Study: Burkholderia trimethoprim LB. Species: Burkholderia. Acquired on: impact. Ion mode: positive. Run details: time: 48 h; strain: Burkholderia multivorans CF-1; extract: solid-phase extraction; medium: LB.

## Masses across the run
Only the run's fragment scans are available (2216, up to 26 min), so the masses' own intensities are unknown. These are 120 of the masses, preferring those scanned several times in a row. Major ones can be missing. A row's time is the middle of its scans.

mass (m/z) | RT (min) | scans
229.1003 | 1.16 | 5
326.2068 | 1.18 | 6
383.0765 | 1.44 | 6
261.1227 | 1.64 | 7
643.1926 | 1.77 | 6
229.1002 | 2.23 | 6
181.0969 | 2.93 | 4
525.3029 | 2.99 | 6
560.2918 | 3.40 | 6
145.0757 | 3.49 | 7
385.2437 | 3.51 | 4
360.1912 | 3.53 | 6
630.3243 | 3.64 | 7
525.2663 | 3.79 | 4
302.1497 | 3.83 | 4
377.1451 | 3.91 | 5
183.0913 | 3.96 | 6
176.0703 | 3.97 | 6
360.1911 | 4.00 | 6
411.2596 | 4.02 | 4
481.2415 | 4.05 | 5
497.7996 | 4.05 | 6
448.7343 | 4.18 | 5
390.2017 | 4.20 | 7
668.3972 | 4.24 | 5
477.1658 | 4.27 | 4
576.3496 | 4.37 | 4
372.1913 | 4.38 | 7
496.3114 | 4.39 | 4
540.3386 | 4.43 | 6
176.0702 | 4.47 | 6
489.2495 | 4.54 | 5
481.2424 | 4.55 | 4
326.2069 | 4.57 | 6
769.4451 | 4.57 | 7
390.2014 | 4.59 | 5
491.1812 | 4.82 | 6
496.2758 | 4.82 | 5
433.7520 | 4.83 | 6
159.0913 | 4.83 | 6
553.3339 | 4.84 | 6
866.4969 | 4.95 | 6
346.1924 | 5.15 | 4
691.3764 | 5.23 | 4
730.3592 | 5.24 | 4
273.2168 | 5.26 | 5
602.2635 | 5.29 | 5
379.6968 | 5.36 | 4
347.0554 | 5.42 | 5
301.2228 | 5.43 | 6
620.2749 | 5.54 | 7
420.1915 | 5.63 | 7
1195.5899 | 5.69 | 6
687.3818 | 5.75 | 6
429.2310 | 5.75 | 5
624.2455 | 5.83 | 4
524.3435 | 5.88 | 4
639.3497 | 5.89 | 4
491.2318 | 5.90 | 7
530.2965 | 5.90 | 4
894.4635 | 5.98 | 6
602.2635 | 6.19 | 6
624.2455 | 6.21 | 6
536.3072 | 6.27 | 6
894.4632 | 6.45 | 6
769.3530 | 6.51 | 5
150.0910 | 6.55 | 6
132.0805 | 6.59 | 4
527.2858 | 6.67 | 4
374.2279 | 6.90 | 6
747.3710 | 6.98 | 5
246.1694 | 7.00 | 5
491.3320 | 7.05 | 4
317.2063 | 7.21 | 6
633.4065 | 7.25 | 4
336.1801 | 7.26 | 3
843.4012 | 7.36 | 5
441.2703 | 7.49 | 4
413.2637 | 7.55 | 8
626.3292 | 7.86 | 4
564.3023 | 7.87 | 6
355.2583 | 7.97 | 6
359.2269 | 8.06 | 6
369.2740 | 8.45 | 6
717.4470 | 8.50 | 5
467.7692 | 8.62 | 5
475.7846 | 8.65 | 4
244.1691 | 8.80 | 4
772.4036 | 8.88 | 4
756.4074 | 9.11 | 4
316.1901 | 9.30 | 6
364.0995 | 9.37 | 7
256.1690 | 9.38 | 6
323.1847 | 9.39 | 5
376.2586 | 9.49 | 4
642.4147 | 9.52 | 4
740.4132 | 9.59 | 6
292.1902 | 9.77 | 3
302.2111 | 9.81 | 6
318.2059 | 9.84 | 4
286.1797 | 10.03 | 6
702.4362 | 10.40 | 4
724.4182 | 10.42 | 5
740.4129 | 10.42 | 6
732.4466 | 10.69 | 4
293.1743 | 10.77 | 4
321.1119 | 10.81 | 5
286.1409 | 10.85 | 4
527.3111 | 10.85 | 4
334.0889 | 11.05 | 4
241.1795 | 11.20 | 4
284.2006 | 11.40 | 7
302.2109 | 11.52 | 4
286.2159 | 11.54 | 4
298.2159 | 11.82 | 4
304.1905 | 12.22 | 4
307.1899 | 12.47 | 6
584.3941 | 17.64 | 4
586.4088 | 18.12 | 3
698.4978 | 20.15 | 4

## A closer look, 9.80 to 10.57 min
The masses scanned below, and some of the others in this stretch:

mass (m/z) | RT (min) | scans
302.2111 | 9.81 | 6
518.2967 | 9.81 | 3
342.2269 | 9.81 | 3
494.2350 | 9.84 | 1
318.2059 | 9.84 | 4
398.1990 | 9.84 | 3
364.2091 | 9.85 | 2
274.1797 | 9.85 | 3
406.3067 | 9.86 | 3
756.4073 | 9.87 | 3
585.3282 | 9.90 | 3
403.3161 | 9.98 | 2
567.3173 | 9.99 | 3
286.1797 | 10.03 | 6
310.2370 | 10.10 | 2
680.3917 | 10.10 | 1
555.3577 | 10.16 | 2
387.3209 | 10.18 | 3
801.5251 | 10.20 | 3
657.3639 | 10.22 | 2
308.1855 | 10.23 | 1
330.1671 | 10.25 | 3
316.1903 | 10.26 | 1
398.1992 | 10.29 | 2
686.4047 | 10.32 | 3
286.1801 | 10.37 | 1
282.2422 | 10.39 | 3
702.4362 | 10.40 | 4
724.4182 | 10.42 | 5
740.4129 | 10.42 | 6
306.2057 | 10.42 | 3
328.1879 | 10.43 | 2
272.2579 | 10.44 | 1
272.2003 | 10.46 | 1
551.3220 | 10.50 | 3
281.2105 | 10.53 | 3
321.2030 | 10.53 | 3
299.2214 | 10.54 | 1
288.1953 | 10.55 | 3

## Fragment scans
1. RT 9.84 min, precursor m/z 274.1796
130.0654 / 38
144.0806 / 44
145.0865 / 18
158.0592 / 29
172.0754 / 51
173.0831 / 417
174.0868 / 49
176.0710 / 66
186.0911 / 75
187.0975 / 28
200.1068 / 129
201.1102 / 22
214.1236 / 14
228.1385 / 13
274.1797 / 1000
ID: Fragments: 200.1068 C13H14NO+, 186.0911 C12H12NO+, 176.0710 C10H10NO2+. Level 3: related to the [M+H]+ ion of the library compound, CCCCCCCCCc1c(C)c(O)c2ccccc2[n+]1[O-], with -C2H4 (-28.0313 Da). (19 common, 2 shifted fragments) Likely C17H23NO2, observed as [M+H]+. The scaffold is a hypothesis.

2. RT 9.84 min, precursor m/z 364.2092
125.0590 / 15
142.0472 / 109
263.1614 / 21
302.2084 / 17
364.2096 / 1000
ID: Assigned product ions: 302.2084 C17H29NNaO2+, 263.1614 C14H24NaO3+, 142.0472 C4H9NNaO3+, 125.0590 C7H9O2+. Tentative composition C18H31NNaO5+. (p = 0.80)

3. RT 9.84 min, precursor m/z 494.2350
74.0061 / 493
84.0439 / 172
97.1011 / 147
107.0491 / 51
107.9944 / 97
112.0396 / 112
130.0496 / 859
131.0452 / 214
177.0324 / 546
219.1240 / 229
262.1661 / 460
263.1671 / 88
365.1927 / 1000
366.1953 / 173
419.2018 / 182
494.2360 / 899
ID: Mass differences fit C5H7NO3 to 365.1927. Fragments with one fitting formula: 130.0496 C5H8NO3+, 112.0396 C5H6NO2+, 107.0491 C7H7O+, 97.1011 C7H13+, 84.0439 C4H6NO+.

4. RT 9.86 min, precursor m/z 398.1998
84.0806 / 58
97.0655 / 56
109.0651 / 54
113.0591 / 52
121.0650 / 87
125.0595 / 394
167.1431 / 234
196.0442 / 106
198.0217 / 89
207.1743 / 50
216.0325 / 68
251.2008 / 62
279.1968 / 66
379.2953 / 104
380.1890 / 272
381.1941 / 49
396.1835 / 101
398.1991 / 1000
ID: Mass differences fit H2O to 380.1890. Fragments with one fitting formula: 167.1431 C11H19O+, 125.0595 C7H9O2+, 121.0650 C8H9O+, 109.0651 C7H9O+, 84.0806 C5H10N+. Ranked ion formulas (unconfirmed): C20H32NO5S+, score 0.17.

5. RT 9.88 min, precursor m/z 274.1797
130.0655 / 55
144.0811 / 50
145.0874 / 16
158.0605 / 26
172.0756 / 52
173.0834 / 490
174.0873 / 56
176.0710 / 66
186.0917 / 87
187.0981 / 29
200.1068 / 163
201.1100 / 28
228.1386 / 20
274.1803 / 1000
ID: Peaks explained: 200.1068 C13H14NO+, 186.0917 C12H12NO+, 176.0710 C10H10NO2+, 172.0756 C11H10NO+, 144.0811 C10H10N+, 130.0655 C9H8N+. Ion C17H24NO2+, likely [M+H]+ of C17H23NO2; structure open. (p = 0.99).
Possible structures for C17H23NO2 [M+H]+ (probability):
- 0.13 CCCCCCCc1c(C)c(O)c2ccccc2[n+]1[O-] (in silico)
- 0.07 3-heptyl-1-hydroxy-2-methylquinolin-4-one, CCCCCCCc1c(C)n(O)c2ccccc2c1=O
- 0.06 2-n-octyl-4-hydroxyquinoline N-oxide, CCCCCCCCc1cc(O)c2ccccc2[n+]1[O-]
- 0.74 other

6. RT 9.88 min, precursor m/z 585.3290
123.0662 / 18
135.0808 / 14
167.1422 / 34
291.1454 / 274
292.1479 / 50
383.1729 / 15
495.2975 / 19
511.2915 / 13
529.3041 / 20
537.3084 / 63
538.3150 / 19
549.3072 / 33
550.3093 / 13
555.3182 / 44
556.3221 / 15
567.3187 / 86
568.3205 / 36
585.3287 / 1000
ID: Mass differences fit H2O to 567.3187, CH2O to 555.3182, 2 H2O to 549.3072. Fragments with one fitting formula: 123.0662 C5H7N4+.

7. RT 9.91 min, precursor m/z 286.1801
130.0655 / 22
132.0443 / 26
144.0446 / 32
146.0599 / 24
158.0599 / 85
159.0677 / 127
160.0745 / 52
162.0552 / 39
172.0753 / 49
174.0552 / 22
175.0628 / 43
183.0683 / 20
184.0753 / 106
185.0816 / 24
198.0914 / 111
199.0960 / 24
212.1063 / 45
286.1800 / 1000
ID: Fragments: 198.0914 C13H12NO+, 184.0753 C12H10NO+, 172.0753 C11H10NO+, 158.0599 C10H8NO+. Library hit: CCCCCC=CCc1c(C)c(O)c2ccccc2[n+]1[O-]; C18H23NO2; [M+H]+.

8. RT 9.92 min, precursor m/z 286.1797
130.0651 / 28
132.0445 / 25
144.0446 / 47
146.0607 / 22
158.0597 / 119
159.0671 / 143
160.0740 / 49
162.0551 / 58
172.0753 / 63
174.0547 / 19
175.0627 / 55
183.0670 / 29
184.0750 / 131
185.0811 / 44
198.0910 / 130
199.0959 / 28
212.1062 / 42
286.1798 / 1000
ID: Fragments: 198.0910 C13H12NO+, 184.0750 C12H10NO+, 172.0753 C11H10NO+, 162.0551 C9H8NO2+, 158.0597 C10H8NO+, 144.0446 C9H6NO+. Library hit: c12ccccc1c(O)c(C)c(CC=CCCCCC)[n+]2[O-]; C18H23NO2; [M+H]+.

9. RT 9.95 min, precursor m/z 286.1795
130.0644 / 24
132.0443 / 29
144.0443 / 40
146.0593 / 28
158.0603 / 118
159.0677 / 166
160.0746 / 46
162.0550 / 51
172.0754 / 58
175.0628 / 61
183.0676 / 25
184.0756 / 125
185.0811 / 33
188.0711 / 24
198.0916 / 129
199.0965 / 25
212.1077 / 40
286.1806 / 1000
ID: Fragment formulas: 198.0916 C13H12NO+, 184.0756 C12H10NO+, 158.0603 C10H8NO+. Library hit: CCCCCC=CCc1c(C)c(O)c2ccccc2[n+]1[O-]; C18H23NO2; [M+H]+.

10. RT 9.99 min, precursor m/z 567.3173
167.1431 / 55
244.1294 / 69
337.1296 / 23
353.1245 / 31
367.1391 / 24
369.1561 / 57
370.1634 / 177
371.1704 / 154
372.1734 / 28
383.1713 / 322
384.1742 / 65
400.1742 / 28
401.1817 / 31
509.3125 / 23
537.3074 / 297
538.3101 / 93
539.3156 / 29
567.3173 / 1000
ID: Mass differences fit CH2O to 537.3074. Fragments with one fitting formula: 167.1431 C11H19O+.

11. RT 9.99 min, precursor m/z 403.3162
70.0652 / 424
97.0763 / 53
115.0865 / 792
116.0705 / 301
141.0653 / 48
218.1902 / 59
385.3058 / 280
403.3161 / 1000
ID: Fragment formulas: 385.3058 C21H41N2O4+, 218.1902 C15H24N+, 116.0705 C5H10NO2+, 115.0865 C5H11N2O+, 97.0763 C5H9N2+, 70.0652 C4H8N+. Ion C21H43N2O5+, likely [M+H]+ of C21H42N2O5; structure open. (p = 0.99). Likely class: Carboxylic acids and derivatives.
Possible structures for C21H42N2O5 [M+H]+ (probability):
- 0.13 CCCCCCCCCCCCCC(O)C(O)C(=O)NC(CCCN)C(=O)O (in silico)
- 0.07 NCCCC(NC(=O)CC(O)CCCCCCCCCCCCCO)C(=O)O (in silico)
- 0.80 other

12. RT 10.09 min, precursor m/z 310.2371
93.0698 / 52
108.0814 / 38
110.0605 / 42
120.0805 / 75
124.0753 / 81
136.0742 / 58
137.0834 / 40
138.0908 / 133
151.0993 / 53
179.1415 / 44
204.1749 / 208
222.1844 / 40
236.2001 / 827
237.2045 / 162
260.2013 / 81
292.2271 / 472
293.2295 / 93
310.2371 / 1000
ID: Peaks explained: 292.2271 C18H30NO2+, 236.2001 C15H26NO+. Composition C18H32NO3+; not identified further. (p = 0.99)

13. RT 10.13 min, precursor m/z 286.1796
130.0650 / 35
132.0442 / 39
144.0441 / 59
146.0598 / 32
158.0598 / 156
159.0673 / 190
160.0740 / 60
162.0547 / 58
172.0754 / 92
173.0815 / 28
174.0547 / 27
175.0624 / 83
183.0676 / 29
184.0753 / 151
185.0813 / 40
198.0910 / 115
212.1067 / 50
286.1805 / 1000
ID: Assigned ions: 198.0910 C13H12NO+, 184.0753 C12H10NO+, 158.0598 C10H8NO+. C18H23NO2, [M+H]+, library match (level 2). SMILES CCCCCC=CCc1c(C)c(O)c2ccccc2[n+]1[O-]

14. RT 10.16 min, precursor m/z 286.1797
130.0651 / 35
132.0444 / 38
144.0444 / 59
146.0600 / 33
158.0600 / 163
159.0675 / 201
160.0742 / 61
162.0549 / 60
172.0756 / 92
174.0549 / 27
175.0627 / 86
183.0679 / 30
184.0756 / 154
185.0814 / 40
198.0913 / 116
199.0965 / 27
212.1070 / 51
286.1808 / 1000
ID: Assigned product ions: 184.0756 C12H10NO+, 158.0600 C10H8NO+. [M+H]+ of C18H23NO2; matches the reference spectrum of CCCCCC=CCc1c(C)c(O)c2ccccc2[n+]1[O-].

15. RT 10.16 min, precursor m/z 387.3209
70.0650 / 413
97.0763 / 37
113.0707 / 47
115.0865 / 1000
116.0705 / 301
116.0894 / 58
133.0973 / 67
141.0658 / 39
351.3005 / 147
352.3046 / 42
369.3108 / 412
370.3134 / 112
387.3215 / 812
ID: Assigned product ions: 369.3108 C21H41N2O3+, 115.0865 C5H11N2O+, 70.0650 C4H8N+. Composition C21H43N2O4+; not identified further. (p = 1.00)

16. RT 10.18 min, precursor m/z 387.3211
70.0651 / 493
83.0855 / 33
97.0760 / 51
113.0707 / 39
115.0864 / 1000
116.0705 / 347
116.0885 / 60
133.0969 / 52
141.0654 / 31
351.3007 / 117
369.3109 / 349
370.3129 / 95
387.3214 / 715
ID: Peaks explained: 115.0864 C5H11N2O+, 70.0651 C4H8N+. Level 3: C21H42N2O4 | [M+H]+ | 3-hydroxyhexadecanoyl ornithine or isomer | CCCCCCCCCCCCCC(O)CC(=O)NC(CCCN)C(=O)O The isomer (3-hydroxypentadecanoyl)lysine fits about as well.

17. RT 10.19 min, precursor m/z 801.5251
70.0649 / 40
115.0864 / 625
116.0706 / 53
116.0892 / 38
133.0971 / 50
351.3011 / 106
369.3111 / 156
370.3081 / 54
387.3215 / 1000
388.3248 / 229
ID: Fragments with one fitting formula: 133.0971 C5H13N2O2+, 116.0706 C5H10NO2+, 115.0864 C5H11N2O+.

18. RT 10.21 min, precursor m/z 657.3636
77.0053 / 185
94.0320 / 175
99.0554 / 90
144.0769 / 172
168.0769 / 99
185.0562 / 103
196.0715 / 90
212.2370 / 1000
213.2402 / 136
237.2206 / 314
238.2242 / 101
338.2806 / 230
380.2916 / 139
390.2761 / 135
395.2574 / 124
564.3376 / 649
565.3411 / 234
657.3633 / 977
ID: Fragments with one fitting formula: 168.0769 C7H10N3O2+, 144.0769 C5H10N3O2+, 99.0554 C4H7N2O+.

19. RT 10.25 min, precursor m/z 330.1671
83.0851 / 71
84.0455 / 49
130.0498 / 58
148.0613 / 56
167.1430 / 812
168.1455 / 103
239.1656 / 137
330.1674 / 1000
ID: Tentative composition C17H25NNaO4+. This scan alone may not settle the call. (p = 0.75)

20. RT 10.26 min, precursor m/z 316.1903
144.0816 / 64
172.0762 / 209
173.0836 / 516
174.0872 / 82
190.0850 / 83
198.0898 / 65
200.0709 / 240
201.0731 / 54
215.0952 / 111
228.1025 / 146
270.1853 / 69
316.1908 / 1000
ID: Assigned ions: 228.1025 C14H14NO2+, 200.0709 C12H10NO2+, 172.0762 C11H10NO+. Ion C19H26NO3+, likely [M+H]+ of C19H25NO3; structure open. (p = 0.98)

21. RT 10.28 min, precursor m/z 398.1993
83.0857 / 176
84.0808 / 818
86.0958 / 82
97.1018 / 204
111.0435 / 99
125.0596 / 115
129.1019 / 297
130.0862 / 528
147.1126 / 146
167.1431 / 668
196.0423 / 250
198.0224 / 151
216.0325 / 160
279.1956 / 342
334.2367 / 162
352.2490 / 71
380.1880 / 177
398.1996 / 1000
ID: Mass differences fit H2O to 380.1880. Fragments with one fitting formula: 167.1431 C11H19O+, 130.0862 C6H12NO2+, 129.1019 C6H13N2O+, 84.0808 C5H10N+, 83.0857 C6H11+. Ranked ion formulas (unconfirmed): C20H32NO5S+, score 0.45.

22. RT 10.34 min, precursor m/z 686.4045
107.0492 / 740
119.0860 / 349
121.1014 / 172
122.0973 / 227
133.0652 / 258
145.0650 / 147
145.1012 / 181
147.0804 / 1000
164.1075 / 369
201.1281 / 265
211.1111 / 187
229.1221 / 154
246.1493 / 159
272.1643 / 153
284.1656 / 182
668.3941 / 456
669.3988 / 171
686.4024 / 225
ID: Mass differences fit H2O to 668.3941. Fragments with one fitting formula: 145.1012 C11H13+, 121.1014 C9H13+, 119.0860 C9H11+, 107.0492 C7H7O+.

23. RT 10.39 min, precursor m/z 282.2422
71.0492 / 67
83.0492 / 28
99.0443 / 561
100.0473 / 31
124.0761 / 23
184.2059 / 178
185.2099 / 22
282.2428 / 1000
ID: Tentative composition C17H32NO2+. (p = 0.87)

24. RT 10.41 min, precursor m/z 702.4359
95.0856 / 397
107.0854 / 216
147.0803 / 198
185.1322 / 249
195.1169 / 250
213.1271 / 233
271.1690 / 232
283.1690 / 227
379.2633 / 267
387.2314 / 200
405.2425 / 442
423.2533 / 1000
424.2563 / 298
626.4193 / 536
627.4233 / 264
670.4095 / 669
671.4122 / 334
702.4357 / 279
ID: Mass differences fit CH4O to 670.4095. Ranked ion formulas (unconfirmed): C43H60NO7+, score 0.51. The first would be C43H59NO7 as [M+H]+. Under C43H60NO7+: fragment formulas: 670.4095 C42H56NO6+, 423.2533 C27H35O4+.

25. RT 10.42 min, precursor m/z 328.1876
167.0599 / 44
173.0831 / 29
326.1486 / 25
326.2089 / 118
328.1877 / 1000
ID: Tentative composition C18H27NNaO3+. Another ion of the same compound would help confirm this.

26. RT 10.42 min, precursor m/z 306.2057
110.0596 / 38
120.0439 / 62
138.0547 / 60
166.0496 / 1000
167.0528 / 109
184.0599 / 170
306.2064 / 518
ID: Tentative composition C18H28NO3+. (p = 0.76)

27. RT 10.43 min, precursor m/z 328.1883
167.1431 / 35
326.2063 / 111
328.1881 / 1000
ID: Tentative composition C18H27NNaO3+. Another ion of the same compound would help confirm this.

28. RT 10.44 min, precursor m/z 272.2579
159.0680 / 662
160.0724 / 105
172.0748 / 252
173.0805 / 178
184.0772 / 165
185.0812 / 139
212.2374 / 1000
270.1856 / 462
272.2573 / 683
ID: Mass differences fit C2H4O2 to 212.2374. Tentative composition C16H34NO2+.

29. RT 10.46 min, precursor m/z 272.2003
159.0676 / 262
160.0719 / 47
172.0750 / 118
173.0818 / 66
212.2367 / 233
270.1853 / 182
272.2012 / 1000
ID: Ion C18H26NO+, likely [M+H]+ of C18H25NO; structure open.

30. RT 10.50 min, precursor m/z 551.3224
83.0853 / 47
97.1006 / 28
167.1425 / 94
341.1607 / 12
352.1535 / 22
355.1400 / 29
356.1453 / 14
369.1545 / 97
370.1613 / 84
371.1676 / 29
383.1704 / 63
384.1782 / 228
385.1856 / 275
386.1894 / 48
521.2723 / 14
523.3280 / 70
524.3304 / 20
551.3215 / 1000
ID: Mass differences fit CO to 523.3280. Fragments with one fitting formula: 167.1425 C11H19O+, 97.1006 C7H13+, 83.0853 C6H11+.

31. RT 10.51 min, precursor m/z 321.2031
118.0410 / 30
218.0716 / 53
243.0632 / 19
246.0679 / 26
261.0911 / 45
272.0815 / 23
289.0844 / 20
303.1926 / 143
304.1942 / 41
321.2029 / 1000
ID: Mass differences fit H2O to 303.1926. Tentative composition C17H30NaO4+. This scan alone may not settle the call.

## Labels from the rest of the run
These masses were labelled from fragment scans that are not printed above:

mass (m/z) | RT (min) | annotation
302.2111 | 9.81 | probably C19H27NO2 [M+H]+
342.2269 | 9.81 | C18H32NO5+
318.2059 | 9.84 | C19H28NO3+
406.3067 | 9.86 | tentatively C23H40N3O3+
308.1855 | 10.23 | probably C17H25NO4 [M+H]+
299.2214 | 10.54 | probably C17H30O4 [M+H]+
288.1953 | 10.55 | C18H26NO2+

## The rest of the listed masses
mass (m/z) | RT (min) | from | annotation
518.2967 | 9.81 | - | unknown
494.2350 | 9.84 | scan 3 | unknown
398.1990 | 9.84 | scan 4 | unknown
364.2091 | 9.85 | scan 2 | tentatively C18H31NNaO5+
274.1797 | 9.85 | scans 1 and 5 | probably C17H23NO2 [M+H]+
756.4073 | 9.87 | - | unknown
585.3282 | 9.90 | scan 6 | unknown
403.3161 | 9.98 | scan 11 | probably C21H42N2O5 [M+H]+
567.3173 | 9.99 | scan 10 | unknown
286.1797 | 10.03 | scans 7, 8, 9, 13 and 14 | putatively CCCCCC=CCc1c(C)c(O)c2ccccc2[n+]1[O-], C18H23NO2 [M+H]+
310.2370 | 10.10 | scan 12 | C18H32NO3+
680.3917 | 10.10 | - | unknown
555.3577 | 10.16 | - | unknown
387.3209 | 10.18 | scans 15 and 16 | tentatively 3-hydroxyhexadecanoyl ornithine or an isomer, C21H42N2O4 [M+H]+
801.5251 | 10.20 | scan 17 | unknown
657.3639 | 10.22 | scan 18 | unknown
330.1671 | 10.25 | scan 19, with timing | probably [M+Na]+ of the molecule that gives 308.1855 (C17H25NO4)
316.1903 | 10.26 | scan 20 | probably C19H25NO3 [M+H]+
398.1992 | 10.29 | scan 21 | unknown
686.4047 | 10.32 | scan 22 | unknown
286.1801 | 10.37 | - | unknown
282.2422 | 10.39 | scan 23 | tentatively C17H32NO2+
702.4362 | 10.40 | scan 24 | unknown
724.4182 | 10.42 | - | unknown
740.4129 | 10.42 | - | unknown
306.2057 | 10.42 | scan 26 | tentatively C18H28NO3+
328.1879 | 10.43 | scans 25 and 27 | tentatively C18H27NNaO3+
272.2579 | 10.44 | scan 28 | tentatively C16H34NO2+
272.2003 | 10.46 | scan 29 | probably C18H25NO [M+H]+
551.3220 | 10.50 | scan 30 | unknown
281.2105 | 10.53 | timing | probably [M+H-H2O]+ of the molecule that gives 299.2214 (C17H30O4)
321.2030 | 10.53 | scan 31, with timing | probably [M+Na]+ of the molecule that gives 299.2214 (C17H30O4)

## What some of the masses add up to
- At 10.23 min, 2 masses probably come from one molecule, C17H25NO4: 308.1855 [M+H]+ and 330.1671 [M+Na]+.
- At 10.54 min, 3 masses probably come from one molecule, C17H30O4: 299.2214 [M+H]+, 321.2030 [M+Na]+ and 281.2105 [M+H-H2O]+.